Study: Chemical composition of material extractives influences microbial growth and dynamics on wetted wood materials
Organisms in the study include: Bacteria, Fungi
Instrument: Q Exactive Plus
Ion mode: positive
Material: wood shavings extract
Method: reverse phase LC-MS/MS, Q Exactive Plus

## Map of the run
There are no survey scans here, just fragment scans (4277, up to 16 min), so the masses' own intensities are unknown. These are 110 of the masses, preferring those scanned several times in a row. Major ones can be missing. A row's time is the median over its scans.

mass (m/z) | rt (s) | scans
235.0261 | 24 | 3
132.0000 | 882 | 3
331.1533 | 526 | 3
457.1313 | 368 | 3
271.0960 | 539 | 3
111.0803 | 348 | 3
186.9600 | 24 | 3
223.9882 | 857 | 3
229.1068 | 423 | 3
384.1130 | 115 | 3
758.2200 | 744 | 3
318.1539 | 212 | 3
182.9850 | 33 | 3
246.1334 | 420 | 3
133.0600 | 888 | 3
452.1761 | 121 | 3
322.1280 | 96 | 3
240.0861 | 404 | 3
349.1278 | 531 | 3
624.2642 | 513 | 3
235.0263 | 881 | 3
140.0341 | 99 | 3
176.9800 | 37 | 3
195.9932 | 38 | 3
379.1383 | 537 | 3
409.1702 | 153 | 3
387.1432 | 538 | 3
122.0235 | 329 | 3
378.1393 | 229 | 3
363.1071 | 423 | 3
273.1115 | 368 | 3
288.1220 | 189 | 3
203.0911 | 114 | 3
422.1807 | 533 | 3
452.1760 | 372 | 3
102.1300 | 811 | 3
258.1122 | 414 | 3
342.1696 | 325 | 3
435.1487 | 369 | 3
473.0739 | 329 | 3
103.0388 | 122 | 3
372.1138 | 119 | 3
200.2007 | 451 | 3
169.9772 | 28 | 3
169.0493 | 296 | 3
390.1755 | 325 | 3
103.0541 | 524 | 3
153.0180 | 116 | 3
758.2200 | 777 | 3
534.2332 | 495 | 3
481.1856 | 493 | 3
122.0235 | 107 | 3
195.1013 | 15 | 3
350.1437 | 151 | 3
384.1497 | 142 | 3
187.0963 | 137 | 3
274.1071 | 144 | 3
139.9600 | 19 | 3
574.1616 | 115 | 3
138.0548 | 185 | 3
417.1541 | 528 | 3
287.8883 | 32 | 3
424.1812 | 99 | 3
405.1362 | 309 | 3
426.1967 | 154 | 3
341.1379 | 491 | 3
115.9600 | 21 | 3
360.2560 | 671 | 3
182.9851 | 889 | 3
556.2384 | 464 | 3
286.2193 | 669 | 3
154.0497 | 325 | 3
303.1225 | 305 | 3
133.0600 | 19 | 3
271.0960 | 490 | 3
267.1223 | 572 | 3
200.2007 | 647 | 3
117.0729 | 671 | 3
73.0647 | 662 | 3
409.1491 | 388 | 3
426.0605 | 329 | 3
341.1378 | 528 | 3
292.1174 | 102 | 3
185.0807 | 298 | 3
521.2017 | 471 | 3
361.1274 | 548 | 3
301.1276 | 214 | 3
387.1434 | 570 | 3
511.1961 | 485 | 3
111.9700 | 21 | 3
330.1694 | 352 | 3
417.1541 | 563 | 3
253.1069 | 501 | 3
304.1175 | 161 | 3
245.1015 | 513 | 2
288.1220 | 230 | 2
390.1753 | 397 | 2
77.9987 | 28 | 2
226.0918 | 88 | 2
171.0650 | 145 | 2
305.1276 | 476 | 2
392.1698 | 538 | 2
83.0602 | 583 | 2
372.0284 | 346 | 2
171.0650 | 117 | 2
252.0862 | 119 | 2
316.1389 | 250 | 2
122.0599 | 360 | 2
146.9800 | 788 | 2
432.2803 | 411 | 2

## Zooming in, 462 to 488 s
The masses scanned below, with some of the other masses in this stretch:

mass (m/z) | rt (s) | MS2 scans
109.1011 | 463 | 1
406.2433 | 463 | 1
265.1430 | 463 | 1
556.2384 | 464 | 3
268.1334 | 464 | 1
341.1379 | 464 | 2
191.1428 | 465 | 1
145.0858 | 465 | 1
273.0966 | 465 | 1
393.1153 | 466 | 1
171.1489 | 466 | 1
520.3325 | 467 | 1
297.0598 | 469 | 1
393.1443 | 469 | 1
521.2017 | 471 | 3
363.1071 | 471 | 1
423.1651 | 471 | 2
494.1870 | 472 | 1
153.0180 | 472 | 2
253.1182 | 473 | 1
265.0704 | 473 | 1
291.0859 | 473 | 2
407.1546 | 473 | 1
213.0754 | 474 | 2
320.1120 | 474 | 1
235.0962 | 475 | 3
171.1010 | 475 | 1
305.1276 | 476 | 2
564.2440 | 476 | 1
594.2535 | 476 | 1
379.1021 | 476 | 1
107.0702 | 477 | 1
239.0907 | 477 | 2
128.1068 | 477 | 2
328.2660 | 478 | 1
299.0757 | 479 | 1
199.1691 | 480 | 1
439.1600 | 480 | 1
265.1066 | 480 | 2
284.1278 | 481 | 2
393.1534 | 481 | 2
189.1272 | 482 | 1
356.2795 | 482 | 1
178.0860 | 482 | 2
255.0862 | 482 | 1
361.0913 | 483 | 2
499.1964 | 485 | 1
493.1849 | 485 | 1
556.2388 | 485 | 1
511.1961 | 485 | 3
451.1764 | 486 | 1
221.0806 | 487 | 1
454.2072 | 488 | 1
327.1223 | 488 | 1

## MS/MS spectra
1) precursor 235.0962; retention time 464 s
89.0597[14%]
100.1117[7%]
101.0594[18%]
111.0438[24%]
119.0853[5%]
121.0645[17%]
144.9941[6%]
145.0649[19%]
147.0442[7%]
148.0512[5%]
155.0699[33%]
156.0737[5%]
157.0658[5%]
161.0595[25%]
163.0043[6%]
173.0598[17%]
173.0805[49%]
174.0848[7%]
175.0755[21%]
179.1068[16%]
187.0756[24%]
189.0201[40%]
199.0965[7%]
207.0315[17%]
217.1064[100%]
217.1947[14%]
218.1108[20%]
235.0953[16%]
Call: Ion C13H15O4+, likely [M+H]+ of C13H14O4; structure open.

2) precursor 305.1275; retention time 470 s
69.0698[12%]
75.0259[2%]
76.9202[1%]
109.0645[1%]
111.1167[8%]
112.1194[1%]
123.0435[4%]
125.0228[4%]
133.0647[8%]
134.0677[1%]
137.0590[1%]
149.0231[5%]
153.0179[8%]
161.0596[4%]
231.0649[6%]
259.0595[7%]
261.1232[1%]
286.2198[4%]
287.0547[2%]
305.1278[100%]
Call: By mass alone: 125.0228 C6H5O3+, 123.0435 C7H7O2+, 111.1167 C8H15+, 109.0645 C7H9O+, 69.0698 C5H9+. Ranked ion formulas (unconfirmed): C11H21N4O4S+ 0.45.

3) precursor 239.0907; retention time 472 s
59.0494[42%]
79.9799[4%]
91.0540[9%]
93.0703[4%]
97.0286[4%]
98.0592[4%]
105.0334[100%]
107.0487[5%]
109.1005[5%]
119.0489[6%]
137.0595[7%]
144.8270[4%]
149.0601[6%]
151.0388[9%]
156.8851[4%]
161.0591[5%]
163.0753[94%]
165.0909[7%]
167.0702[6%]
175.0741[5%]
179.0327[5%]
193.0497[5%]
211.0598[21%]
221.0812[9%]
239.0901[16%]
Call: Tentative composition C12H15O5+. This scan alone may not settle the call. (p = 0.75).
Annotated peaks:
- m/z 59.0494 C3H7O+
- m/z 91.0540 C7H7+
- m/z 105.0334 C7H5O+
- m/z 107.0487 C7H7O+
- m/z 109.1005 C8H13+
- m/z 119.0489 C8H7O+
- m/z 137.0595 C8H9O2+
- m/z 149.0601 C9H9O2+
- m/z 151.0388 C8H7O3+
- m/z 161.0591 C10H9O2+
- m/z 163.0753 C10H11O2+
- m/z 165.0909 C10H13O2+
- m/z 167.0702 C9H11O3+
- m/z 175.0741 C11H11O2+
- m/z 179.0327 C9H7O4+
- m/z 193.0497 C10H9O4+
- m/z 211.0598 C10H11O5+
- m/z 221.0812 C12H13O4+
- m/z 239.0901 precursor

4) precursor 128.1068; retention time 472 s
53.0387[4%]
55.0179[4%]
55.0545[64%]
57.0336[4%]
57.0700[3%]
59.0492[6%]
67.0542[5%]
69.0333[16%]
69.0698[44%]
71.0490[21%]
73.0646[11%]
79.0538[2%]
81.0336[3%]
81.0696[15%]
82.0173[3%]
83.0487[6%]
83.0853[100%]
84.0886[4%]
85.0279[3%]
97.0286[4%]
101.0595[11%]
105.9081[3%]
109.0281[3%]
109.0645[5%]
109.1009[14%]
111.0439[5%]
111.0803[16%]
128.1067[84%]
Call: Ion formula C7H14NO+; adduct and structure open. (p = 0.99).
Annotated peaks:
- m/z 55.0545 C4H7+
- m/z 57.0336 C3H5O+
- m/z 59.0492 C3H7O+
- m/z 67.0542 C5H7+
- m/z 69.0333 C4H5O+
- m/z 69.0698 C5H9+
- m/z 71.0490 C4H7O+
- m/z 73.0646 C4H9O+
- m/z 81.0696 C6H9+
- m/z 83.0487 C5H7O+
- m/z 83.0853 C6H11+
- m/z 111.0803 C7H11O+
- m/z 128.1067 precursor

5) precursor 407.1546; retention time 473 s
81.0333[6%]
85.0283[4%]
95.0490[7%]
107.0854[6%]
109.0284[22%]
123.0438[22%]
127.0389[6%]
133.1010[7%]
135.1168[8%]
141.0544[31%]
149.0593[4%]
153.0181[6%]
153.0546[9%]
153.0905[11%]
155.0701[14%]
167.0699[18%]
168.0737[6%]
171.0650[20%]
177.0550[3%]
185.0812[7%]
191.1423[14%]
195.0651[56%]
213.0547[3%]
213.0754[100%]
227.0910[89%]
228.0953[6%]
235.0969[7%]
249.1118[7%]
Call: Ion C17H27O11+, likely [M+H]+ of C17H26O11; structure open. (p = 0.96).
Annotated peaks:
- m/z 81.0333 C5H5O+
- m/z 95.0490 C6H7O+
- m/z 107.0854 C8H11+
- m/z 109.0284 C6H5O2+
- m/z 123.0438 C7H7O2+
- m/z 127.0389 C6H7O3+
- m/z 133.1010 C10H13+
- m/z 135.1168 C10H15+
- m/z 141.0544 C7H9O3+
- m/z 153.0181 C7H5O4+
- m/z 153.0546 C8H9O3+
- m/z 153.0905 C9H13O2+
- m/z 155.0701 C8H11O3+
- m/z 167.0699 C9H11O3+
- m/z 171.0650 C8H11O4+
- m/z 185.0812 C9H13O4+
- m/z 191.1423 C13H19O+
- m/z 195.0651 C10H11O4+
- m/z 213.0754 C10H13O5+
- m/z 227.0910 C11H15O5+
- m/z 249.1118 C14H17O4+

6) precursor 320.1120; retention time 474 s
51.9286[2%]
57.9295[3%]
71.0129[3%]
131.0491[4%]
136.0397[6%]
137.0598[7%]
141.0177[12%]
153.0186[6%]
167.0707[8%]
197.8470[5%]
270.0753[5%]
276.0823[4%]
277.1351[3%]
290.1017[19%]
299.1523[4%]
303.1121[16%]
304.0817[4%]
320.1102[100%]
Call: Precursor loses CH2O to 290.1017. By mass alone: 137.0598 C8H9O2+, 71.0129 C3H3O2+.

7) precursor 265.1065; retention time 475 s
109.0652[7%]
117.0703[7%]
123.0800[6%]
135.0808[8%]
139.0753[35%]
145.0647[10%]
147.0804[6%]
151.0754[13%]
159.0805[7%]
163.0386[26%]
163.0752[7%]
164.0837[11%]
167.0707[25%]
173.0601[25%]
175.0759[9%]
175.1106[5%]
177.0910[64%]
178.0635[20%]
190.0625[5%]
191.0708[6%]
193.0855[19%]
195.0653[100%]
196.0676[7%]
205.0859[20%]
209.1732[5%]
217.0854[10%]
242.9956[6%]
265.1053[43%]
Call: Ion formula C14H17O5+; adduct and structure open. This scan alone may not settle the call. (p = 0.91).
Annotated peaks:
- m/z 109.0652 C7H9O+
- m/z 117.0703 C9H9+
- m/z 123.0800 C8H11O+
- m/z 135.0808 C9H11O+
- m/z 139.0753 C8H11O2+
- m/z 145.0647 C10H9O+
- m/z 147.0804 C10H11O+
- m/z 151.0754 C9H11O2+
- m/z 159.0805 C11H11O+
- m/z 163.0386 C9H7O3+
- m/z 163.0752 C10H11O2+
- m/z 164.0837 C10H12O2+•
- m/z 167.0707 C9H11O3+
- m/z 173.0601 C11H9O2+
- m/z 175.0759 C11H11O2+
- m/z 175.1106 C12H15O+
- m/z 177.0910 C11H13O2+
- m/z 191.0708 C11H11O3+
- m/z 193.0855 C11H13O3+
- m/z 195.0653 C10H11O4+
- m/z 205.0859 C12H13O3+
- m/z 217.0854 C13H13O3+
- m/z 265.1053 precursor

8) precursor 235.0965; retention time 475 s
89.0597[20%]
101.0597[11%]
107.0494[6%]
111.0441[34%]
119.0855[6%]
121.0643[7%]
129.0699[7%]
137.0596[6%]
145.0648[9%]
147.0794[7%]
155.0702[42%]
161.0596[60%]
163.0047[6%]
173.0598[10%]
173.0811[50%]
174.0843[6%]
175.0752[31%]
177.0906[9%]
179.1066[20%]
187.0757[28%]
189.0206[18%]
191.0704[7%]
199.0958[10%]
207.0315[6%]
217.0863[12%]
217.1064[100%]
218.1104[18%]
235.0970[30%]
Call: Ion C13H15O4+, likely [M+H]+ of C13H14O4; structure open. (p = 0.81).
Annotated peaks:
- m/z 89.0597 C4H9O2+
- m/z 101.0597 C5H9O2+
- m/z 107.0494 C7H7O+
- m/z 111.0441 C6H7O2+
- m/z 119.0855 C9H11+
- m/z 121.0643 C8H9O+
- m/z 129.0699 C10H9+
- m/z 137.0596 C8H9O2+
- m/z 145.0648 C10H9O+
- m/z 147.0794 C10H11O+
- m/z 155.0702 C8H11O3+
- m/z 161.0596 C10H9O2+
- m/z 173.0598 C11H9O2+
- m/z 175.0752 C11H11O2+
- m/z 177.0906 C11H13O2+
- m/z 179.1066 C11H15O2+
- m/z 187.0757 C12H11O2+
- m/z 191.0704 C11H11O3+
- m/z 217.0863 C13H13O3+
- m/z 235.0970 precursor

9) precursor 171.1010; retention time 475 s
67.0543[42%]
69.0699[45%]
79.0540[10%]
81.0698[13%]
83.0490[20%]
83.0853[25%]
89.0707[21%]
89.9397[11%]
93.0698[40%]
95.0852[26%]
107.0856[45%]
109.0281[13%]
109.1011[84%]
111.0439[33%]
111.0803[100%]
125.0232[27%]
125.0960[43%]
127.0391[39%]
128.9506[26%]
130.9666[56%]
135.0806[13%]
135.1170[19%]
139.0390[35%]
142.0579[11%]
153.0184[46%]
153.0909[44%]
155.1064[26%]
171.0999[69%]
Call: Ion C9H15O3+, likely [M+H]+ of C9H14O3; structure open. (p = 0.73).
Annotated peaks:
- m/z 67.0543 C5H7+
- m/z 69.0699 C5H9+
- m/z 79.0540 C6H7+
- m/z 81.0698 C6H9+
- m/z 83.0490 C5H7O+
- m/z 83.0853 C6H11+
- m/z 93.0698 C7H9+
- m/z 95.0852 C7H11+
- m/z 107.0856 C8H11+
- m/z 109.0281 C6H5O2+
- m/z 109.1011 C8H13+
- m/z 111.0439 C6H7O2+
- m/z 111.0803 C7H11O+
- m/z 125.0960 C8H13O+
- m/z 127.0391 C6H7O3+
- m/z 135.0806 C9H11O+
- m/z 153.0909 C9H13O2+
- m/z 171.0999 precursor

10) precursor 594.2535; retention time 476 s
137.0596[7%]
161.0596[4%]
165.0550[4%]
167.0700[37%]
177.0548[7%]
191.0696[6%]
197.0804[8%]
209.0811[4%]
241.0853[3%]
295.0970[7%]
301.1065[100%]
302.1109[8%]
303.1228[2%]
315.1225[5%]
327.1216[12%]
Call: Ion C29H40NO12+, likely [M+NH4]+ of C29H36O12; structure open. (p = 0.98).
Annotated peaks:
- m/z 137.0596 C8H9O2+
- m/z 167.0700 C9H11O3+
- m/z 177.0548 C10H9O3+
- m/z 191.0696 C11H11O3+
- m/z 197.0804 C10H13O4+
- m/z 209.0811 C11H13O4+
- m/z 295.0970 C18H15O4+
- m/z 301.1065 C17H17O5+
- m/z 315.1225 C18H19O5+
- m/z 327.1216 C19H19O5+

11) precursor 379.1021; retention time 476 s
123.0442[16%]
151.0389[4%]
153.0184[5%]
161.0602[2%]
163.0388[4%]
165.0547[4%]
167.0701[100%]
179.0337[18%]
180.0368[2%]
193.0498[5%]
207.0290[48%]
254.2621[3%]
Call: Ion C18H19O9+, likely [M+H]+ of C18H18O9; structure open. (p = 0.98).
Annotated peaks:
- m/z 123.0442 C7H7O2+
- m/z 153.0184 C7H5O4+
- m/z 163.0388 C9H7O3+
- m/z 167.0701 C9H11O3+
- m/z 179.0337 C9H7O4+
- m/z 193.0498 C10H9O4+
- m/z 207.0290 C10H7O5+

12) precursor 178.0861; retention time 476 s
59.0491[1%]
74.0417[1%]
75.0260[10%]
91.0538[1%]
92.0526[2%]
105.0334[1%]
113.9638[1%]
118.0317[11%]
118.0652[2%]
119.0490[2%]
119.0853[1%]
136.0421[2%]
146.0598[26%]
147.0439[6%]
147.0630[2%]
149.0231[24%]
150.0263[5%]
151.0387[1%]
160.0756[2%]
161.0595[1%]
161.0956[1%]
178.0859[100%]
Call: Ion formula C10H12NO2+; adduct and structure open.

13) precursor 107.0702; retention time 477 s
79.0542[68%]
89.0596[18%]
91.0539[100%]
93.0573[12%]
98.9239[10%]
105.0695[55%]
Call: Ion formula C4H11O3+; adduct and structure open. Much of the strong signal is not assigned to this ion.

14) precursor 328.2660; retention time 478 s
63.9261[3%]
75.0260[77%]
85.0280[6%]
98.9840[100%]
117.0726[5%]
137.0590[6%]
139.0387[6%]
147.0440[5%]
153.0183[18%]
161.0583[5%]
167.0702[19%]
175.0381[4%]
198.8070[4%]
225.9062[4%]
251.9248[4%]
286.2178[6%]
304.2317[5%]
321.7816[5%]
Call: By mass alone: 85.0280 C4H5O2+.

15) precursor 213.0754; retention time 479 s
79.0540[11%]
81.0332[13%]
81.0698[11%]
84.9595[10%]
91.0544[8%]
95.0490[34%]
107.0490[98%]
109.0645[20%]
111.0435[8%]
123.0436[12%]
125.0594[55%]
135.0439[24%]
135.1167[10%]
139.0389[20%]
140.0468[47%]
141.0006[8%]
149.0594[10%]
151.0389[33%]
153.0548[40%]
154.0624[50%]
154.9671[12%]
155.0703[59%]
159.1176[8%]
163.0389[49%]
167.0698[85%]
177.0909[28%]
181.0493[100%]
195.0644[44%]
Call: Ion formula C10H13O5+; adduct and structure open. (p = 1.00).
Annotated peaks:
- m/z 79.0540 C6H7+
- m/z 81.0332 C5H5O+
- m/z 81.0698 C6H9+
- m/z 91.0544 C7H7+
- m/z 95.0490 C6H7O+
- m/z 107.0490 C7H7O+
- m/z 109.0645 C7H9O+
- m/z 111.0435 C6H7O2+
- m/z 123.0436 C7H7O2+
- m/z 125.0594 C7H9O2+
- m/z 135.0439 C8H7O2+
- m/z 139.0389 C7H7O3+
- m/z 140.0468 C7H8O3+•
- m/z 149.0594 C9H9O2+
- m/z 151.0389 C8H7O3+
- m/z 153.0548 C8H9O3+
- m/z 154.0624 C8H10O3+•
- m/z 155.0703 C8H11O3+
- m/z 163.0389 C9H7O3+
- m/z 167.0698 C9H11O3+
- m/z 181.0493 C9H9O4+
- m/z 195.0644 C10H11O4+

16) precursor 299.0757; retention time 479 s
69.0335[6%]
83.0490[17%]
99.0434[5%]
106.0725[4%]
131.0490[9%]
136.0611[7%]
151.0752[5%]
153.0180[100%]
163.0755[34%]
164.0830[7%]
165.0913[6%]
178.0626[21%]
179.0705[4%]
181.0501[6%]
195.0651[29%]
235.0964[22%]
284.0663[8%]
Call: Tentative composition C13H15O8+. (p = 0.64).
Annotated peaks:
- m/z 69.0335 C4H5O+
- m/z 83.0490 C5H7O+
- m/z 99.0434 C5H7O2+
- m/z 131.0490 C9H7O+
- m/z 151.0752 C9H11O2+
- m/z 153.0180 C7H5O4+
- m/z 163.0755 C10H11O2+
- m/z 165.0913 C10H13O2+
- m/z 178.0626 C10H10O3+•
- m/z 179.0705 C10H11O3+
- m/z 181.0501 C9H9O4+
- m/z 195.0651 C10H11O4+
Ranked candidates for C13H14O8 [M+H]+:
- O=C(OC1COC2C(O)COC12)c1cc(O)c(O)c(O)c1: 33%
- none of these: 67%

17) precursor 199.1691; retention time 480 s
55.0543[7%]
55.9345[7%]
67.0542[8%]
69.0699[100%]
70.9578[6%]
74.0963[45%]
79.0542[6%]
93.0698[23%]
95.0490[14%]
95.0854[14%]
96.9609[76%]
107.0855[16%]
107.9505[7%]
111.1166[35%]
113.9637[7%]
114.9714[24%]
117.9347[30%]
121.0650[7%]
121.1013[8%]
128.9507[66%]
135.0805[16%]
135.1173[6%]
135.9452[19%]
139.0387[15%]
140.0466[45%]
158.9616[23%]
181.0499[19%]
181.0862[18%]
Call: Ion C12H23O2+, likely [M+H]+ of C12H22O2; structure open. Much of the strong signal is not assigned to this ion.

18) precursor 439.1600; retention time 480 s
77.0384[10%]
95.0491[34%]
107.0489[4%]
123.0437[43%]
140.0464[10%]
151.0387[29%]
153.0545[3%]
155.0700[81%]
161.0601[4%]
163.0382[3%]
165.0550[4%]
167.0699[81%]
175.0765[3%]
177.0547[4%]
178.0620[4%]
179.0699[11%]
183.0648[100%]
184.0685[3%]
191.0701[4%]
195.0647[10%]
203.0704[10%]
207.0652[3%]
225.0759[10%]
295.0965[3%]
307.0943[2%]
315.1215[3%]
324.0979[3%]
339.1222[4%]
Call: Ion C21H27O10+, likely [M+H]+ of C21H26O10; structure open. (p = 0.97).
Annotated peaks:
- m/z 77.0384 C6H5+
- m/z 95.0491 C6H7O+
- m/z 123.0437 C7H7O2+
- m/z 151.0387 C8H7O3+
- m/z 155.0700 C8H11O3+
- m/z 167.0699 C9H11O3+
- m/z 179.0699 C10H11O3+
- m/z 183.0648 C9H11O4+
- m/z 195.0647 C10H11O4+
- m/z 203.0704 C12H11O3+
- m/z 225.0759 C11H13O5+
- m/z 339.1222 C20H19O5+
Ranked candidates for C21H26O10 [M+H]+:
- COc1cc(C(O)C(CO)Oc2c(OC)cc(C(=O)CO)cc2OC)cc(OC)c1O (in silico): 19%
- none of these: 81%

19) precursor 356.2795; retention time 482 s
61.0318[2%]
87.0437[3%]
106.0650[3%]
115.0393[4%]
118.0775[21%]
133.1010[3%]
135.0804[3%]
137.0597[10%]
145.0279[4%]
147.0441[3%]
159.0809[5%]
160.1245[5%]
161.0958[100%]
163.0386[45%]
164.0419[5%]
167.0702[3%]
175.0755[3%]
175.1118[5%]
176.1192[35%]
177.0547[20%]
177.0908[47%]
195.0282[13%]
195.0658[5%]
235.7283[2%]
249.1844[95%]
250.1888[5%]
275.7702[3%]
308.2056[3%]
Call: [M+NH4]+ of C20H34O4; best candidate, uncertain: 1,4-bis(2-tert-butylperoxypropan-2-yl)benzene, CC(C)(C)OOC(C)(C)c1ccc(C(C)(C)OOC(C)(C)C)cc1. (p = 0.54).
Annotated peaks:
- m/z 118.0775 C9H10+•
- m/z 137.0597 C8H9O2+
- m/z 159.0809 C11H11O+
- m/z 161.0958 C11H13O+
- m/z 175.1118 C12H15O+
- m/z 176.1192 C12H16O+•
- m/z 177.0908 C11H13O2+
Ranked candidates for C20H34O4 [M+NH4]+:
- 1,4-bis(2-tert-butylperoxypropan-2-yl)benzene, CC(C)(C)OOC(C)(C)c1ccc(C(C)(C)OOC(C)(C)C)cc1: 54%
- none of these: 46%

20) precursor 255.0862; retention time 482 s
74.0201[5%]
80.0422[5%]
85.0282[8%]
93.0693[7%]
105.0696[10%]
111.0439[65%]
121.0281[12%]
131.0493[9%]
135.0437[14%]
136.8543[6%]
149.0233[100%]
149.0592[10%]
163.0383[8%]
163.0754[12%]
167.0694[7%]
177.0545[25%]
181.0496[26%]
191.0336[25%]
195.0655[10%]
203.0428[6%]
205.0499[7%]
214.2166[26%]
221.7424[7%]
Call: Ion C12H15O6+, likely [M+H]+ of C12H14O6; structure open. (p = 0.88).
Annotated peaks:
- m/z 85.0282 C4H5O2+
- m/z 93.0693 C7H9+
- m/z 105.0696 C8H9+
- m/z 111.0439 C6H7O2+
- m/z 121.0281 C7H5O2+
- m/z 131.0493 C9H7O+
- m/z 135.0437 C8H7O2+
- m/z 149.0233 C8H5O3+
- m/z 149.0592 C9H9O2+
- m/z 163.0383 C9H7O3+
- m/z 163.0754 C10H11O2+
- m/z 167.0694 C9H11O3+
- m/z 177.0545 C10H9O3+
- m/z 181.0496 C9H9O4+
- m/z 191.0336 C10H7O4+
- m/z 195.0655 C10H11O4+
- m/z 205.0499 C11H9O4+

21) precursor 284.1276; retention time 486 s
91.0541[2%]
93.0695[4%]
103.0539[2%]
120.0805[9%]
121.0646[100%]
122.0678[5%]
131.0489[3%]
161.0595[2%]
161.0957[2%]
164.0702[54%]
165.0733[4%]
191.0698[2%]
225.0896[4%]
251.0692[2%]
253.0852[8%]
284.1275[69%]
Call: Ion formula C17H18NO3+; adduct and structure open. (p = 1.00).
Annotated peaks:
- m/z 120.0805 C8H10N+
- m/z 121.0646 C8H9O+
- m/z 164.0702 C9H10NO2+
- m/z 253.0852 C16H13O3+
- m/z 284.1275 precursor

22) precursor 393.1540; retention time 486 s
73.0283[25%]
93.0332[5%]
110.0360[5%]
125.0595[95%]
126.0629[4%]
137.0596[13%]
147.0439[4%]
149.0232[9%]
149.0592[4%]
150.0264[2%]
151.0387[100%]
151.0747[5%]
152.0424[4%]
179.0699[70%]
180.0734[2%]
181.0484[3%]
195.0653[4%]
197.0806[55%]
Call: Ion formula C20H25O8+; adduct and structure open. (p = 1.00). Likely class: Organooxygen compounds.
Annotated peaks:
- m/z 73.0283 C3H5O2+
- m/z 93.0332 C6H5O+
- m/z 125.0595 C7H9O2+
- m/z 137.0596 C8H9O2+
- m/z 149.0232 C8H5O3+
- m/z 151.0387 C8H7O3+
- m/z 151.0747 C9H11O2+
- m/z 179.0699 C10H11O3+
- m/z 197.0806 C10H13O4+

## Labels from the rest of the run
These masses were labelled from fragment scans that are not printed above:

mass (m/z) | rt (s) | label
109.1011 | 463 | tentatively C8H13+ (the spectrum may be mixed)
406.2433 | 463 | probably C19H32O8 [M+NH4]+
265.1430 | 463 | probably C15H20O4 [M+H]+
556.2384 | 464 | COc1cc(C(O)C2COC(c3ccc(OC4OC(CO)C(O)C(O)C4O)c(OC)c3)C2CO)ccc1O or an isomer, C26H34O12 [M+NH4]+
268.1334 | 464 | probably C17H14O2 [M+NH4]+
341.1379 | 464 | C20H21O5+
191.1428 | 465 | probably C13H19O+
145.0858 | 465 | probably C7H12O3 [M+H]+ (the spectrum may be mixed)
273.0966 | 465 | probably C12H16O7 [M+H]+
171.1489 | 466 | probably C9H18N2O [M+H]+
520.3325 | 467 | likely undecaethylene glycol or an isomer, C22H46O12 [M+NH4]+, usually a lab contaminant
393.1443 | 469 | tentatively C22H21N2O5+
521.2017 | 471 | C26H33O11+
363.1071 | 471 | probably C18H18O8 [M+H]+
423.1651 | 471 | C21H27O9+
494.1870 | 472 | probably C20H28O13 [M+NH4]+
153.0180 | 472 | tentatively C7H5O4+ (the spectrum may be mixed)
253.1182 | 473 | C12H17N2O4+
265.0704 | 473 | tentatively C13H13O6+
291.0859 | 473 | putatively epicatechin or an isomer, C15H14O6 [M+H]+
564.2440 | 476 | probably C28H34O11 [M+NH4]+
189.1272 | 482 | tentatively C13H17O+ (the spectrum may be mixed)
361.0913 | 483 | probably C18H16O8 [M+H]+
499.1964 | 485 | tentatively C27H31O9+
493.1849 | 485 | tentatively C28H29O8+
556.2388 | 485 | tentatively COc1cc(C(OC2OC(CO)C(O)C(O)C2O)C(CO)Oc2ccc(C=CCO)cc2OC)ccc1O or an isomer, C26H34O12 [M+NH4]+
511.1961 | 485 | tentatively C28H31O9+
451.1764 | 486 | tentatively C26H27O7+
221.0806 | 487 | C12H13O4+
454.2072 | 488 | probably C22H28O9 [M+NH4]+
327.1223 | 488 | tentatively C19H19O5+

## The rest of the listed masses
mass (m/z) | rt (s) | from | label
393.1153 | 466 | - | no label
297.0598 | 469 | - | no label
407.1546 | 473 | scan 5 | probably C17H26O11 [M+H]+
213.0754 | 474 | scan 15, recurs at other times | C10H13O5+ (perhaps background, or a peak's tail)
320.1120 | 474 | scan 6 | no label
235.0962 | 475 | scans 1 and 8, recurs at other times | probably C13H14O4 [M+H]+ (perhaps background, or a peak's tail)
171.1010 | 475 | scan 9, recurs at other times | probably C9H14O3 [M+H]+ (perhaps background, or a peak's tail)
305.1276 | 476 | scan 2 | no label
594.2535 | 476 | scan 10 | probably C29H36O12 [M+NH4]+
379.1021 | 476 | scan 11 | probably C18H18O9 [M+H]+
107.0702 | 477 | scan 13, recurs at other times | probably C4H11O3+ (the spectrum may be mixed) (perhaps background, or a peak's tail)
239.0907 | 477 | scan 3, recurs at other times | tentatively C12H15O5+ (perhaps background, or a peak's tail)
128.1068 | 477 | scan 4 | C7H14NO+
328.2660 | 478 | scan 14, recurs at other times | no label (perhaps background, or a peak's tail)
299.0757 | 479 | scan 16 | tentatively C13H15O8+
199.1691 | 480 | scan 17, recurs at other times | probably C12H22O2 [M+H]+ (the spectrum may be mixed) (perhaps background, or a peak's tail)
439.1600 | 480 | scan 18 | probably C21H26O10 [M+H]+
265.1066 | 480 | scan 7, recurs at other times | probably C14H17O5+ (perhaps background, or a peak's tail)
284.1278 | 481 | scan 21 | C17H18NO3+
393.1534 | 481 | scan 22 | C20H25O8+
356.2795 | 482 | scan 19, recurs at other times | tentatively 1,4-bis(2-tert-butylperoxypropan-2-yl)benzene, C20H34O4 [M+NH4]+, usually a lab contaminant (perhaps background, or a peak's tail)
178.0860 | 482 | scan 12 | probably C10H12NO2+
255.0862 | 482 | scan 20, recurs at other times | probably C12H14O6 [M+H]+ (perhaps background, or a peak's tail)